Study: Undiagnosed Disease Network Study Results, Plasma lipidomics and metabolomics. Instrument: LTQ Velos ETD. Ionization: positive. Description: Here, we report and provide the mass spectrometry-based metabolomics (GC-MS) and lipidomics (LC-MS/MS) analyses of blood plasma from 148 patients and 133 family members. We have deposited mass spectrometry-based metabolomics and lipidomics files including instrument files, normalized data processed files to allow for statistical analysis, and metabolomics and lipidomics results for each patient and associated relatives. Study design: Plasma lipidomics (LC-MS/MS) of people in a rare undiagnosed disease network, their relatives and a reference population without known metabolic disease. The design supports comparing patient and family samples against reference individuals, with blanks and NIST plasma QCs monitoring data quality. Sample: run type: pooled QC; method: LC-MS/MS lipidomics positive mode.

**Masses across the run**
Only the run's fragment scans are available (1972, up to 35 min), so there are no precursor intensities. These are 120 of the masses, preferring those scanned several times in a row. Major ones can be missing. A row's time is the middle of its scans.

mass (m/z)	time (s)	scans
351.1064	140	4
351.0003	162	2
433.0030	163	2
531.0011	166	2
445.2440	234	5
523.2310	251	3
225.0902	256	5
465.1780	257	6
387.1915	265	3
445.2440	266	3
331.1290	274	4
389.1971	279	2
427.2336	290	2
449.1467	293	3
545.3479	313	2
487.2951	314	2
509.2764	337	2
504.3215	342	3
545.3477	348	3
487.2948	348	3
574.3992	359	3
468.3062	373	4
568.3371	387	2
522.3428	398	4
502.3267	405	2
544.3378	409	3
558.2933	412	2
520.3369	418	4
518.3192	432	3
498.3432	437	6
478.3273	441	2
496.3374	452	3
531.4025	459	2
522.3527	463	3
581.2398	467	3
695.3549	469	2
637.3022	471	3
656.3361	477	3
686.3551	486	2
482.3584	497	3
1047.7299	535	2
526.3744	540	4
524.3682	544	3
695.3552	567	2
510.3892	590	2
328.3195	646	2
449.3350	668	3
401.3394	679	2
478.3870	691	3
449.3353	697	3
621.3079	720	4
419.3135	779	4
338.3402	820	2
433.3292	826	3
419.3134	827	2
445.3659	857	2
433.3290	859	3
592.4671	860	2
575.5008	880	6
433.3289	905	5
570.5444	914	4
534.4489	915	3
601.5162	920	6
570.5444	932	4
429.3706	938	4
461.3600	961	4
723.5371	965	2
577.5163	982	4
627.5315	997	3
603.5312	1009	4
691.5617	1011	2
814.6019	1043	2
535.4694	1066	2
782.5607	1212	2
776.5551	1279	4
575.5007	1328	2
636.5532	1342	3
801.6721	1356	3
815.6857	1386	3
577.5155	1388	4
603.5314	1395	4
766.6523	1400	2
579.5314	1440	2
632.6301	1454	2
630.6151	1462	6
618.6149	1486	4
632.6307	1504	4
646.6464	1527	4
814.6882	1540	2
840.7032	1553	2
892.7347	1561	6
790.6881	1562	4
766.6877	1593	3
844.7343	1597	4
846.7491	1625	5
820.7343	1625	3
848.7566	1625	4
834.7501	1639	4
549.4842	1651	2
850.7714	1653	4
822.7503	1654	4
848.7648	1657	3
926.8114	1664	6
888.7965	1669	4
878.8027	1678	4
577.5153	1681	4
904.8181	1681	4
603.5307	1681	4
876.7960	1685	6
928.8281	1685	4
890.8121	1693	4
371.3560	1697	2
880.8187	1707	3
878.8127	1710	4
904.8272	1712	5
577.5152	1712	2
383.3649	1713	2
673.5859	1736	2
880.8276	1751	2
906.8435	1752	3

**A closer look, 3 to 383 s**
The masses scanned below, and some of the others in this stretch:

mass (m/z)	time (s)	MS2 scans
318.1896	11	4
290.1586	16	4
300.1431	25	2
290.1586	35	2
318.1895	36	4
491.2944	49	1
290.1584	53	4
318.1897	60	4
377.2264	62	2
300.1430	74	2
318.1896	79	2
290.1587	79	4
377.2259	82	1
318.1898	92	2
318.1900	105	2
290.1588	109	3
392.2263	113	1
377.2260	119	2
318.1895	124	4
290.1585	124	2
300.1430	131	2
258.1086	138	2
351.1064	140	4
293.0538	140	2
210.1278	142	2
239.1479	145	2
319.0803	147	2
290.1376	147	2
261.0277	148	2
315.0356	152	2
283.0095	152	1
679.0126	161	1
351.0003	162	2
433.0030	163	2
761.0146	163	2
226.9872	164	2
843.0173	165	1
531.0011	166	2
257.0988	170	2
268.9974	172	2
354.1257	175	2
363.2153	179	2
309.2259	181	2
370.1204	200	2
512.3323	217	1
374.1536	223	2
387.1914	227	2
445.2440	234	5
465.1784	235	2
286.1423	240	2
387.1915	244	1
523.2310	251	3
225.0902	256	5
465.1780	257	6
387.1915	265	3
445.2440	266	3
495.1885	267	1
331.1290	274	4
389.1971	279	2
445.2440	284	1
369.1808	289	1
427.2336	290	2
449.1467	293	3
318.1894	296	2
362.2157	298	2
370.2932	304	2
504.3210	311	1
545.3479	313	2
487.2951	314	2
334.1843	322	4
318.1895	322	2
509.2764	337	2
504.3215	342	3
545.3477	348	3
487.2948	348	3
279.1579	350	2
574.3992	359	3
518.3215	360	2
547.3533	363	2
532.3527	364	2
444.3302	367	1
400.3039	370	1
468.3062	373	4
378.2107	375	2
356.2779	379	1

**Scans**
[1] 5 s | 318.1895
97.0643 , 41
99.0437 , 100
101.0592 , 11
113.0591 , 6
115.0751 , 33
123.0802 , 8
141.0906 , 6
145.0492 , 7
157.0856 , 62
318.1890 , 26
Composition C15H28NO6+; not identified further.
Peak formulas, by exact mass:
  318.1890 C15H28NO6+ precursor
  157.0856 C8H13O3+ (loss of C7H15NO3)
  145.0492 C6H9O4+ (loss of C9H19NO2)
  141.0906 C8H13O2+ (loss of C7H15NO4)
  123.0802 C8H11O+ (loss of C7H17NO5)
  115.0751 C6H11O2+
  113.0591 C6H9O2+
  101.0592 C5H9O2+
  99.0437 C5H7O2+
  97.0643 C6H9O+

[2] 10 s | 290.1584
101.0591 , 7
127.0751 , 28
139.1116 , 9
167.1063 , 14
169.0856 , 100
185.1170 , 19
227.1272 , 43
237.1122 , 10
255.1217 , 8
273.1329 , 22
Composition C13H24NO6+; not identified further.
Peak formulas, by exact mass:
  273.1329 C13H21O6+ (loss of NH3)
  255.1217 C13H19O5+ (loss of H2O + NH3)
  237.1122 C13H17O4+ (loss of 2 H2O + NH3)
  227.1272 C12H19O4+ (loss of CH5NO2)
  185.1170 C10H17O3+ (loss of C3H7NO3)
  169.0856 C9H13O3+ (loss of C4H11NO3)
  167.1063 C10H15O2+ (loss of C3H9NO4)
  139.1116 C9H15O+ (loss of C4H9NO5)
  127.0751 C7H11O2+ (loss of C6H13NO4)
  101.0591 C5H9O2+ (loss of C8H15NO4)

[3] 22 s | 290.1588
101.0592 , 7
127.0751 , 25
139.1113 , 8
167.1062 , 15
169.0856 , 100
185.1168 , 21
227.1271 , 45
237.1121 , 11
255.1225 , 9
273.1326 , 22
Ion C13H24NO6+, likely [M+NH4]+ of C13H20O6; structure open.
Peak formulas, by exact mass:
  273.1326 C13H21O6+ (loss of NH3)
  255.1225 C13H19O5+ (loss of H2O + NH3)
  237.1121 C13H17O4+ (loss of 2 H2O + NH3)
  227.1271 C12H19O4+ (loss of CH5NO2)
  185.1168 C10H17O3+ (loss of C3H7NO3)
  169.0856 C9H13O3+ (loss of C4H11NO3)
  167.1062 C10H15O2+ (loss of C3H9NO4)
  139.1113 C9H15O+ (loss of C4H9NO5)
  127.0751 C7H11O2+ (loss of C6H13NO4)
  101.0592 C5H9O2+ (loss of C8H15NO4)
Candidates for C13H20O6 [M+NH4]+, with the chance of each:
  6,8-dioxotridecanedioic acid, O=C(O)CCCCC(=O)CC(=O)CCCCC(=O)O, p=5%
  CCC1CC(=O)OC(C)CC(=O)OC(C)CC(=O)O1, p=3%
  CC(C)(CC(=O)CC(=O)CC(C)(C)C(=O)O)C(=O)O (in silico), p=3%
  other, p=89%

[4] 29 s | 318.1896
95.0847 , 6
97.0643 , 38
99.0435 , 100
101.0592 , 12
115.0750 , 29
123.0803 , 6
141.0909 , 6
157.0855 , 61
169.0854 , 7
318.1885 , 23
Composition C15H28NO6+; not identified further.
Peak formulas, by exact mass:
  318.1885 C15H28NO6+ precursor
  169.0854 C9H13O3+ (loss of C6H15NO3)
  157.0855 C8H13O3+ (loss of C7H15NO3)
  141.0909 C8H13O2+ (loss of C7H15NO4)
  123.0803 C8H11O+ (loss of C7H17NO5)
  115.0750 C6H11O2+
  101.0592 C5H9O2+
  99.0435 C5H7O2+
  97.0643 C6H9O+
  95.0847 C7H11+

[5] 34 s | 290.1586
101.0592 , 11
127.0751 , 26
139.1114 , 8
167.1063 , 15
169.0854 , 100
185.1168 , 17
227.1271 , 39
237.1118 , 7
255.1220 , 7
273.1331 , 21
Composition C13H24NO6+; not identified further.
Peak formulas, by exact mass:
  273.1331 C13H21O6+ (loss of NH3)
  255.1220 C13H19O5+ (loss of H2O + NH3)
  237.1118 C13H17O4+ (loss of 2 H2O + NH3)
  227.1271 C12H19O4+ (loss of CH5NO2)
  185.1168 C10H17O3+ (loss of C3H7NO3)
  169.0854 C9H13O3+ (loss of C4H11NO3)
  167.1063 C10H15O2+ (loss of C3H9NO4)
  139.1114 C9H15O+ (loss of C4H9NO5)
  127.0751 C7H11O2+ (loss of C6H13NO4)
  101.0592 C5H9O2+ (loss of C8H15NO4)

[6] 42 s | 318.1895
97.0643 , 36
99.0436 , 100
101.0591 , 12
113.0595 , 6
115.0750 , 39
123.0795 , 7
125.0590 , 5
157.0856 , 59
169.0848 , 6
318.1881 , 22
Ion C15H28NO6+, likely [M+NH4]+ of C15H24O6; structure open.
Peak formulas, by exact mass:
  318.1881 C15H28NO6+ precursor
  169.0848 C9H13O3+ (loss of C6H15NO3)
  157.0856 C8H13O3+ (loss of C7H15NO3)
  125.0590 C7H9O2+ (loss of C8H19NO4)
  123.0795 C8H11O+ (loss of C7H17NO5)
  115.0750 C6H11O2+
  113.0595 C6H9O2+
  101.0591 C5H9O2+
  99.0436 C5H7O2+
  97.0643 C6H9O+

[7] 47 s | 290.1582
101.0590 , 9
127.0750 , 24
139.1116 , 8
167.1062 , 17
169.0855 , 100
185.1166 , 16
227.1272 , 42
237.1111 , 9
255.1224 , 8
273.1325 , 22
Composition C13H24NO6+; not identified further.
Peak formulas, by exact mass:
  273.1325 C13H21O6+ (loss of NH3)
  255.1224 C13H19O5+ (loss of H2O + NH3)
  237.1111 C13H17O4+ (loss of 2 H2O + NH3)
  227.1272 C12H19O4+ (loss of CH5NO2)
  185.1166 C10H17O3+ (loss of C3H7NO3)
  169.0855 C9H13O3+ (loss of C4H11NO3)
  167.1062 C10H15O2+ (loss of C3H9NO4)
  139.1116 C9H15O+ (loss of C4H9NO5)
  127.0750 C7H11O2+ (loss of C6H13NO4)
  101.0590 C5H9O2+ (loss of C8H15NO4)

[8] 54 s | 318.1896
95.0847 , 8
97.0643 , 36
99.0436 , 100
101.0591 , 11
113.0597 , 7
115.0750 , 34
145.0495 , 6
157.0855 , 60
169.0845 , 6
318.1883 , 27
Composition C15H28NO6+; not identified further.
Peak formulas, by exact mass:
  318.1883 C15H28NO6+ precursor
  169.0845 C9H13O3+ (loss of C6H15NO3)
  157.0855 C8H13O3+ (loss of C7H15NO3)
  145.0495 C6H9O4+ (loss of C9H19NO2)
  115.0750 C6H11O2+
  113.0597 C6H9O2+
  101.0591 C5H9O2+
  99.0436 C5H7O2+
  97.0643 C6H9O+
  95.0847 C7H11+

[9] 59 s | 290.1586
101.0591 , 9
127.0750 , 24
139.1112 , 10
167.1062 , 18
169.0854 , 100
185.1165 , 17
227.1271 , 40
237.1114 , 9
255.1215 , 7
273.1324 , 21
Composition C13H24NO6+; not identified further.
Peak formulas, by exact mass:
  273.1324 C13H21O6+ (loss of NH3)
  255.1215 C13H19O5+ (loss of H2O + NH3)
  237.1114 C13H17O4+ (loss of 2 H2O + NH3)
  227.1271 C12H19O4+ (loss of CH5NO2)
  185.1165 C10H17O3+ (loss of C3H7NO3)
  169.0854 C9H13O3+ (loss of C4H11NO3)
  167.1062 C10H15O2+ (loss of C3H9NO4)
  139.1112 C9H15O+ (loss of C4H9NO5)
  127.0750 C7H11O2+ (loss of C6H13NO4)
  101.0591 C5H9O2+ (loss of C8H15NO4)

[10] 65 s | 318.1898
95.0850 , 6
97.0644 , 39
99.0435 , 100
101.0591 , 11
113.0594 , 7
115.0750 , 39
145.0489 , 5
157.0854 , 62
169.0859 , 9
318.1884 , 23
Ion C15H28NO6+, likely [M+NH4]+ of C15H24O6; structure open.
Peak formulas, by exact mass:
  318.1884 C15H28NO6+ precursor
  169.0859 C9H13O3+ (loss of C6H15NO3)
  157.0854 C8H13O3+ (loss of C7H15NO3)
  145.0489 C6H9O4+ (loss of C9H19NO2)
  115.0750 C6H11O2+
  113.0594 C6H9O2+
  101.0591 C5H9O2+
  99.0435 C5H7O2+
  97.0644 C6H9O+
  95.0850 C7H11+

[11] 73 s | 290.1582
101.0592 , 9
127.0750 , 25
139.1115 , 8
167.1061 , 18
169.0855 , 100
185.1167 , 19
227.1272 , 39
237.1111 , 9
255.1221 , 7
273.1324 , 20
Composition C13H24NO6+; not identified further.
Peak formulas, by exact mass:
  273.1324 C13H21O6+ (loss of NH3)
  255.1221 C13H19O5+ (loss of H2O + NH3)
  237.1111 C13H17O4+ (loss of 2 H2O + NH3)
  227.1272 C12H19O4+ (loss of CH5NO2)
  185.1167 C10H17O3+ (loss of C3H7NO3)
  169.0855 C9H13O3+ (loss of C4H11NO3)
  167.1061 C10H15O2+ (loss of C3H9NO4)
  139.1115 C9H15O+ (loss of C4H9NO5)
  127.0750 C7H11O2+ (loss of C6H13NO4)
  101.0592 C5H9O2+ (loss of C8H15NO4)

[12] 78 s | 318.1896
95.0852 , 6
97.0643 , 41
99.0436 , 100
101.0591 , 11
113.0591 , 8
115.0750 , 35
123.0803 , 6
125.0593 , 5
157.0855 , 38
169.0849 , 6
Ion C15H28NO6+, likely [M+NH4]+ of C15H24O6; structure open.
Peak formulas, by exact mass:
  169.0849 C9H13O3+ (loss of C6H15NO3)
  157.0855 C8H13O3+ (loss of C7H15NO3)
  125.0593 C7H9O2+ (loss of C8H19NO4)
  123.0803 C8H11O+ (loss of C7H17NO5)
  115.0750 C6H11O2+
  113.0591 C6H9O2+
  101.0591 C5H9O2+
  99.0436 C5H7O2+
  97.0643 C6H9O+
  95.0852 C7H11+

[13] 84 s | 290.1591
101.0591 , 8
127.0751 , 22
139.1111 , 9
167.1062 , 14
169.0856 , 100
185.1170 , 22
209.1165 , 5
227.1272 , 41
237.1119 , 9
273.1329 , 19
Ion C13H24NO6+, likely [M+NH4]+ of C13H20O6; structure open.
Peak formulas, by exact mass:
  273.1329 C13H21O6+ (loss of NH3)
  237.1119 C13H17O4+ (loss of 2 H2O + NH3)
  227.1272 C12H19O4+ (loss of CH5NO2)
  209.1165 C12H17O3+
  185.1170 C10H17O3+ (loss of C3H7NO3)
  169.0856 C9H13O3+ (loss of C4H11NO3)
  167.1062 C10H15O2+ (loss of C3H9NO4)
  139.1111 C9H15O+ (loss of C4H9NO5)
  127.0751 C7H11O2+ (loss of C6H13NO4)
  101.0591 C5H9O2+ (loss of C8H15NO4)
Candidates for C13H20O6 [M+NH4]+, with the chance of each:
  6,8-dioxotridecanedioic acid, O=C(O)CCCCC(=O)CC(=O)CCCCC(=O)O, p=5%
  CCC1CC(=O)OC(C)CC(=O)OC(C)CC(=O)O1, p=3%
  CC(C)(CC(=O)CC(=O)CC(C)(C)C(=O)O)C(=O)O (in silico), p=3%
  other, p=89%

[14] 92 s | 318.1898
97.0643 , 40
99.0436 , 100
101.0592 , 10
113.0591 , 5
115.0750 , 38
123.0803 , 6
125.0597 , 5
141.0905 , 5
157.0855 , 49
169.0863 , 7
Ion C15H28NO6+, likely [M+NH4]+ of C15H24O6; structure open.
Peak formulas, by exact mass:
  169.0863 C9H13O3+ (loss of C6H15NO3)
  157.0855 C8H13O3+ (loss of C7H15NO3)
  141.0905 C8H13O2+ (loss of C7H15NO4)
  125.0597 C7H9O2+ (loss of C8H19NO4)
  123.0803 C8H11O+ (loss of C7H17NO5)
  115.0750 C6H11O2+
  113.0591 C6H9O2+
  101.0592 C5H9O2+
  99.0436 C5H7O2+
  97.0643 C6H9O+

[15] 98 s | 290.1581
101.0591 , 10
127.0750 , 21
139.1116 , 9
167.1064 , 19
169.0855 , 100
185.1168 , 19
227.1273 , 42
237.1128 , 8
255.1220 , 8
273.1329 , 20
Composition C13H24NO6+; not identified further.
Peak formulas, by exact mass:
  273.1329 C13H21O6+ (loss of NH3)
  255.1220 C13H19O5+ (loss of H2O + NH3)
  227.1273 C12H19O4+ (loss of CH5NO2)
  185.1168 C10H17O3+ (loss of C3H7NO3)
  169.0855 C9H13O3+ (loss of C4H11NO3)
  167.1064 C10H15O2+ (loss of C3H9NO4)
  139.1116 C9H15O+ (loss of C4H9NO5)
  127.0750 C7H11O2+ (loss of C6H13NO4)
  101.0591 C5H9O2+ (loss of C8H15NO4)

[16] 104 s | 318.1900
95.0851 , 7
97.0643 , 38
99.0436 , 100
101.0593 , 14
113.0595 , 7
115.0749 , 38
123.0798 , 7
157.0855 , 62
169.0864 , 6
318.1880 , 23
Ion C15H28NO6+, likely [M+NH4]+ of C15H24O6; structure open.
Peak formulas, by exact mass:
  318.1880 C15H28NO6+ precursor
  169.0864 C9H13O3+ (loss of C6H15NO3)
  157.0855 C8H13O3+ (loss of C7H15NO3)
  123.0798 C8H11O+ (loss of C7H17NO5)
  115.0749 C6H11O2+
  113.0595 C6H9O2+
  101.0593 C5H9O2+
  99.0436 C5H7O2+
  97.0643 C6H9O+
  95.0851 C7H11+

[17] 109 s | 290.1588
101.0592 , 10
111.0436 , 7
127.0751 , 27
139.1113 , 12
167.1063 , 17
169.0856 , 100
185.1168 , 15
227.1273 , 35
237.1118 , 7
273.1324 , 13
Ion C13H24NO6+, likely [M+NH4]+ of C13H20O6; structure open.
Peak formulas, by exact mass:
  273.1324 C13H21O6+ (loss of NH3)
  237.1118 C13H17O4+ (loss of 2 H2O + NH3)
  227.1273 C12H19O4+ (loss of CH5NO2)
  185.1168 C10H17O3+ (loss of C3H7NO3)
  169.0856 C9H13O3+ (loss of C4H11NO3)
  167.1063 C10H15O2+ (loss of C3H9NO4)
  139.1113 C9H15O+ (loss of C4H9NO5)
  127.0751 C7H11O2+ (loss of C6H13NO4)
  111.0436 C6H7O2+ (loss of C7H17NO4)
  101.0592 C5H9O2+ (loss of C8H15NO4)
Candidates for C13H20O6 [M+NH4]+, with the chance of each:
  6,8-dioxotridecanedioic acid, O=C(O)CCCCC(=O)CC(=O)CCCCC(=O)O, p=5%
  CCC1CC(=O)OC(C)CC(=O)OC(C)CC(=O)O1, p=3%
  CC(C)(CC(=O)CC(=O)CC(C)(C)C(=O)O)C(=O)O (in silico), p=3%
  other, p=89%

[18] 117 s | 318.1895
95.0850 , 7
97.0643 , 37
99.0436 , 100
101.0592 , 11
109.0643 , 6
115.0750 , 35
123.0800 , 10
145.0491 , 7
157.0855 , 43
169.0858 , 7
Ion C15H28NO6+, likely [M+NH4]+ of C15H24O6; structure open.
Peak formulas, by exact mass:
  169.0858 C9H13O3+ (loss of C6H15NO3)
  157.0855 C8H13O3+ (loss of C7H15NO3)
  145.0491 C6H9O4+ (loss of C9H19NO2)
  123.0800 C8H11O+ (loss of C7H17NO5)
  115.0750 C6H11O2+
  109.0643 C7H9O+
  101.0592 C5H9O2+
  99.0436 C5H7O2+
  97.0643 C6H9O+
  95.0850 C7H11+

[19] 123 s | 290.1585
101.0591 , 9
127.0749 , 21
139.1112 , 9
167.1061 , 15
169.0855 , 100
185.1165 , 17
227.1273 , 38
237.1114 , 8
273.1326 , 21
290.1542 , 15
Composition C13H24NO6+; not identified further.
Peak formulas, by exact mass:
  273.1326 C13H21O6+ (loss of NH3)
  237.1114 C13H17O4+ (loss of 2 H2O + NH3)
  227.1273 C12H19O4+ (loss of CH5NO2)
  185.1165 C10H17O3+ (loss of C3H7NO3)
  169.0855 C9H13O3+ (loss of C4H11NO3)
  167.1061 C10H15O2+ (loss of C3H9NO4)
  139.1112 C9H15O+ (loss of C4H9NO5)
  127.0749 C7H11O2+ (loss of C6H13NO4)
  101.0591 C5H9O2+ (loss of C8H15NO4)

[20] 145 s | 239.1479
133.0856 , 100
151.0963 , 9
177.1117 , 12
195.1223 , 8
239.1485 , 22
Best structure, with high confidence: pentaethylene glycol, OCCOCCOCCOCCOCCO (C10H22O6, [M+H]+). Class: Organooxygen compounds.
Peak formulas, by exact mass:
  239.1485 C10H23O6+ precursor
  195.1223 C8H19O5+ (loss of C2H4O)
  177.1117 C8H17O4+ from *CCOCCOCCOCCO
  151.0963 C6H15O4+ from *OCCOCCOCCO
  133.0856 C6H13O3+ from *CCOCCOCCO
Candidates for C10H22O6 [M+H]+, with the chance of each:
  pentaethylene glycol, OCCOCCOCCOCCOCCO, p=93%
  other, p=7%

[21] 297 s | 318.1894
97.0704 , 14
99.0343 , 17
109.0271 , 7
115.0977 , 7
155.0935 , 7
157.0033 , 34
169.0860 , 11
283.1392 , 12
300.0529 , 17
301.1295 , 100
Composition C15H28NO6+; not identified further. This scan alone may not settle the call. Much of the strong signal is not assigned to this ion.

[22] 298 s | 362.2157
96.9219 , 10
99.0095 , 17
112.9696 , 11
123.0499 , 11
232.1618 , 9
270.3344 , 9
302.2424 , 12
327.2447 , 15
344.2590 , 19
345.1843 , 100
Composition C17H32NO7+; not identified further. This scan alone may not settle the call.

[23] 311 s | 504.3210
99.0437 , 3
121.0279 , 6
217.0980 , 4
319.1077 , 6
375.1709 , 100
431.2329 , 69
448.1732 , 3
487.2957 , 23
Best ion formula, uncertain: C29H47NO4P+.
Peak formulas, by exact mass:
  487.2957 C29H44O4P+ (loss of NH3)
  431.2329 C25H36O4P+ (loss of C4H11N)
  375.1709 C21H28O4P+ (loss of C8H19N)
  319.1077 C17H20O4P+ (loss of C12H27N)
Candidates for C29H43O4P [M+NH4]+, with the chance of each:
  CC(C)(C)c1cc2c(c(C(C)(C)C)c1)OP(=O)(O)Oc1c(cc(C(C)(C)C)cc1C(C)(C)C)C2, p=47%
  other, p=53%

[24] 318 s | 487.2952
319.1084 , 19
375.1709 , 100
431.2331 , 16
[M+H]+ of C29H43O4P; best candidate, uncertain: CC(C)(C)c1cc2c(c(C(C)(C)C)c1)OP(=O)(O)Oc1c(cc(C(C)(C)C)cc1C(C)(C)C)C2. Class: Organic phosphoric acids and derivatives.
Peak formulas, by exact mass:
  431.2331 C25H36O4P+ (loss of C4H8)
  375.1709 C21H28O4P+ (loss of C8H16)
  319.1084 C17H20O4P+ (loss of C12H24)
Candidates for C29H43O4P [M+H]+, with the chance of each:
  CC(C)(C)c1cc2c(c(C(C)(C)C)c1)OP(=O)(O)Oc1c(cc(C(C)(C)C)cc1C(C)(C)C)C2, p=54%
  CC(C)(C)c1ccc2c(C(C)(C)C)c1Cc1c(C(C)(C)C)ccc(c1C(C)(C)C)OP(=O)(O)O2, p=4%
  COP1(=O)Oc2c(cc(C(C)(C)C)cc2C(C)(C)C)-c2cc(C(C)(C)C)cc(C(C)(C)C)c2O1, p=4%
  CC(C)(C)c1cc2c(c(C(C)(C)C)c1)Cc1c(cc(C(C)(C)C)cc1C(C)(C)C)OP(=O)(O)O2, p=4%
  other, p=34%

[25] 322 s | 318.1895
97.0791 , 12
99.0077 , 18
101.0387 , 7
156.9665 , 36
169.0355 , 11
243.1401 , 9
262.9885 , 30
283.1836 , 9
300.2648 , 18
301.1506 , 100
Best ion formula, uncertain: C15H28NO6+.

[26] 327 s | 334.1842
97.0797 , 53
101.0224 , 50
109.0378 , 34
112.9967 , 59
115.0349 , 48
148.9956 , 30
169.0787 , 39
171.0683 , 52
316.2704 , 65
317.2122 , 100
Composition C15H28NO7+; not identified further. This scan alone may not settle the call. Much of the strong signal is not assigned to this ion.

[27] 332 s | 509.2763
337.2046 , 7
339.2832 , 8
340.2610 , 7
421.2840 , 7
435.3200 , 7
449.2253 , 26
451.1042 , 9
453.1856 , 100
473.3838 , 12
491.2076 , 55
Best ion formula, uncertain: C29H43NaO4P+. Another ion of the same compound would help confirm this.

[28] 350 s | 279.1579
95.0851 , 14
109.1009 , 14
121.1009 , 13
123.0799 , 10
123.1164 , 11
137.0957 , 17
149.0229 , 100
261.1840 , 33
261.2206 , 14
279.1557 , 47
Ion C16H23O4+, likely [M+H]+ of C16H22O4; structure open. Class: Benzene and substituted derivatives.
Peak formulas, by exact mass:
  279.1557 C16H23O4+ precursor
  149.0229 C8H5O3+ (loss of C8H18O)
  137.0957 C9H13O+ (loss of C7H10O3)
  123.1164 C9H15+ (loss of C7H8O4)
  123.0799 C8H11O+ (loss of C8H12O3)
  121.1009 C9H13+ (loss of C7H10O4)
  109.1009 C8H13+ (loss of C8H10O4)
  95.0851 C7H11+ (loss of C9H12O4)
Candidates for C16H22O4 [M+H]+, with the chance of each:
  Dibutyl phthalate, CCCCOC(=O)c1ccccc1C(=O)OCCCC, p=18%
  Octyl hydrogen phthalate, CCCCCCCCOC(=O)c1ccccc1C(=O)O, p=4%
  other, p=78%

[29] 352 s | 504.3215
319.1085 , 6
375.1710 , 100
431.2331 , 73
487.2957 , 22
Best ion formula, uncertain: C29H47NO4P+.
Peak formulas, by exact mass:
  487.2957 C29H44O4P+ (loss of NH3)
  431.2331 C25H36O4P+ (loss of C4H11N)
  375.1710 C21H28O4P+ (loss of C8H19N)
  319.1085 C17H20O4P+ (loss of C12H27N)
Candidates for C29H43O4P [M+NH4]+, with the chance of each:
  CC(C)(C)c1cc2c(c(C(C)(C)C)c1)OP(=O)(O)Oc1c(cc(C(C)(C)C)cc1C(C)(C)C)C2, p=47%
  other, p=53%

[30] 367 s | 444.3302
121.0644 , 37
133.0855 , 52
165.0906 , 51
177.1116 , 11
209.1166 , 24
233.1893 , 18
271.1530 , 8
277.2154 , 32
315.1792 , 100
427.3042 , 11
[M+NH4]+ of C24H42O6, probably CC(C)(C)CC(C)(C)c1ccc(OCCOCCOCCOCCOCCO)cc1. Class: Benzene and substituted derivatives.
Peak formulas, by exact mass:
  427.3042 C24H43O6+ (loss of NH3)
  315.1792 C16H27O6+ from *c1ccc(OCCOCCOCCOCCOCCO)cc1
  271.1530 C14H23O5+ (loss of C10H23NO)
  233.1893 C16H25O+ from *CCOc1ccc(C(C)(C)CC(C)(C)C)cc1
  209.1166 C12H17O3+
  165.0906 C10H13O2+
  121.0644 C8H9O+
Candidates for C24H42O6 [M+NH4]+, with the chance of each:
  CC(C)(C)CC(C)(C)c1ccc(OCCOCCOCCOCCOCCO)cc1, p=71%
  CCCCCC(C)(C)c1ccc(OCCOCCOCCOCCOCCO)cc1, p=4%
  other, p=25%

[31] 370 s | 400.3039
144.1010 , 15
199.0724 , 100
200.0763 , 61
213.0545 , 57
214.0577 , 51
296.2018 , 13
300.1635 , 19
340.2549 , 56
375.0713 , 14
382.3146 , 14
Best ion formula, uncertain: C22H42NO5+. This scan alone may not settle the call.

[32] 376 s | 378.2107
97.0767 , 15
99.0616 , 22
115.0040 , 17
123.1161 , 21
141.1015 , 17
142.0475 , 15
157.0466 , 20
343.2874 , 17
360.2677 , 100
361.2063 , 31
Small ions: 141.1015 C7H13N2O+, 123.1161 C9H15+. No confident formula. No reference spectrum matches.

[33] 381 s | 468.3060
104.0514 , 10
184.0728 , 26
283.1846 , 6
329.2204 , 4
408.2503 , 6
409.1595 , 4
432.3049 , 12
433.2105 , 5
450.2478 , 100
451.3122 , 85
Best ion formula, uncertain: C22H47NO7P+. Much of the strong signal is not assigned to this ion.

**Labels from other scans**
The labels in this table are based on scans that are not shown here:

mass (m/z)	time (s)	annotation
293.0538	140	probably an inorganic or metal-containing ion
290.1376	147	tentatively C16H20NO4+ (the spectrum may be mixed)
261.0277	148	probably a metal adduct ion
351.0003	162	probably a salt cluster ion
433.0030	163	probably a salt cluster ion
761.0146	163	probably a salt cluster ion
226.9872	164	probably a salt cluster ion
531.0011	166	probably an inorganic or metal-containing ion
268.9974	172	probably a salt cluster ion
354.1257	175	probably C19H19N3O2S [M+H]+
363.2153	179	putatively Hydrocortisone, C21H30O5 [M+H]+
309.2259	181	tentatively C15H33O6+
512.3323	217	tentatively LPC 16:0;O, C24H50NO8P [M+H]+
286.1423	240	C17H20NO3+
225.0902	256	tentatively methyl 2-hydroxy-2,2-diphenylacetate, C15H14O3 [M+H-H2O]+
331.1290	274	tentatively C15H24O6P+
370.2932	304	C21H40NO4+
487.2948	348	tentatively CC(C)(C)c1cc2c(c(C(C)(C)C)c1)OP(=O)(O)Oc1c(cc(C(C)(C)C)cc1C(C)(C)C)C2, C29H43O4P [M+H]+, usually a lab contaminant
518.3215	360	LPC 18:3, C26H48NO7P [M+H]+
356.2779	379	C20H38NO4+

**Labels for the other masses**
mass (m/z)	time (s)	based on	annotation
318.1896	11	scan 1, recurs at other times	C15H28NO6+ (perhaps background, or a peak's tail)
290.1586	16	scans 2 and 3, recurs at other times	probably C13H20O6 [M+NH4]+ (perhaps background, or a peak's tail)
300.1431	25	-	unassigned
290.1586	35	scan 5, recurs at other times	C13H24NO6+ (perhaps background, or a peak's tail)
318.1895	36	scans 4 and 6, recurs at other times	probably C15H24O6 [M+NH4]+ (perhaps background, or a peak's tail)
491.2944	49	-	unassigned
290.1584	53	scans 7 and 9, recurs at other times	C13H24NO6+ (perhaps background, or a peak's tail)
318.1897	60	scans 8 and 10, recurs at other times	probably C15H24O6 [M+NH4]+ (perhaps background, or a peak's tail)
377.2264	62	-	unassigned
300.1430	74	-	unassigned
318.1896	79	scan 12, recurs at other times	probably C15H24O6 [M+NH4]+ (perhaps background, or a peak's tail)
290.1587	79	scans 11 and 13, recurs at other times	probably C13H20O6 [M+NH4]+ (perhaps background, or a peak's tail)
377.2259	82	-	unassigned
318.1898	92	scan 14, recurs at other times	probably C15H24O6 [M+NH4]+ (perhaps background, or a peak's tail)
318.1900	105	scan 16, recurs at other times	probably C15H24O6 [M+NH4]+ (perhaps background, or a peak's tail)
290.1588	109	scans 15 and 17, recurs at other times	probably C13H20O6 [M+NH4]+ (perhaps background, or a peak's tail)
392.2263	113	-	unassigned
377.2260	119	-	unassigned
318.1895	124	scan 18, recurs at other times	probably C15H24O6 [M+NH4]+ (perhaps background, or a peak's tail)
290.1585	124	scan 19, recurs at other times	C13H24NO6+ (perhaps background, or a peak's tail)
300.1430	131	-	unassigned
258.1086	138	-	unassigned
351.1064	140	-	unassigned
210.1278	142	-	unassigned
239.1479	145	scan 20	pentaethylene glycol, C10H22O6 [M+H]+, usually a lab contaminant
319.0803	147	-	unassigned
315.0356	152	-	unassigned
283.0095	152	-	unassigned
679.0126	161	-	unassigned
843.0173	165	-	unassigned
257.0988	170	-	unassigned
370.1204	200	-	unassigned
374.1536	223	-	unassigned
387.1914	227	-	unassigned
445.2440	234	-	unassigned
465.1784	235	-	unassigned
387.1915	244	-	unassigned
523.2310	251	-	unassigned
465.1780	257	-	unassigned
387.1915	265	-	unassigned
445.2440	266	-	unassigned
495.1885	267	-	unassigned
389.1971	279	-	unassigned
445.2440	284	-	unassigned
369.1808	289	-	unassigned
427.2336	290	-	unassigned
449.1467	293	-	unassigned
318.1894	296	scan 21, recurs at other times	probably C15H28NO6+ (the spectrum may be mixed) (perhaps background, or a peak's tail)
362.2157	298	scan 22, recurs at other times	probably C17H32NO7+ (perhaps background, or a peak's tail)
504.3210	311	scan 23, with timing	probably [M+NH4]+ of the molecule that gives 487.2951 (C29H43O4P), usually a lab contaminant
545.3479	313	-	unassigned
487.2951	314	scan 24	tentatively CC(C)(C)c1cc2c(c(C(C)(C)C)c1)OP(=O)(O)Oc1c(cc(C(C)(C)C)cc1C(C)(C)C)C2, C29H43O4P [M+H]+, usually a lab contaminant
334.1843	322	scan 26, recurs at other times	probably C15H28NO7+ (the spectrum may be mixed) (perhaps background, or a peak's tail)
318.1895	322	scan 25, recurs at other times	tentatively C15H28NO6+ (perhaps background, or a peak's tail)
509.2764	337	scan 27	tentatively C29H43NaO4P+
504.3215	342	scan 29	tentatively C29H47NO4P+
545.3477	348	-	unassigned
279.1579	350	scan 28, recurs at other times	probably C16H22O4 [M+H]+ (perhaps background, or a peak's tail)
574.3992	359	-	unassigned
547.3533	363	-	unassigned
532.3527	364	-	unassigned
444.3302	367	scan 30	likely CC(C)(C)CC(C)(C)c1ccc(OCCOCCOCCOCCOCCO)cc1, C24H42O6 [M+NH4]+, usually a lab contaminant
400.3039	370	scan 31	tentatively C22H42NO5+
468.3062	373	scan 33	tentatively C22H47NO7P+ (the spectrum may be mixed)
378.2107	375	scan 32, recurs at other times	unassigned (perhaps background, or a peak's tail)

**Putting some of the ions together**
- At 314 s, 2 masses probably come from one molecule, tentatively CC(C)(C)c1cc2c(c(C(C)(C)C)c1)OP(=O)(O)Oc1c(cc(C(C)(C)C)cc1C(C)(C)C)C2 (C29H43O4P), usually a lab contaminant: 487.2951 [M+H]+ and 504.3210 [M+NH4]+.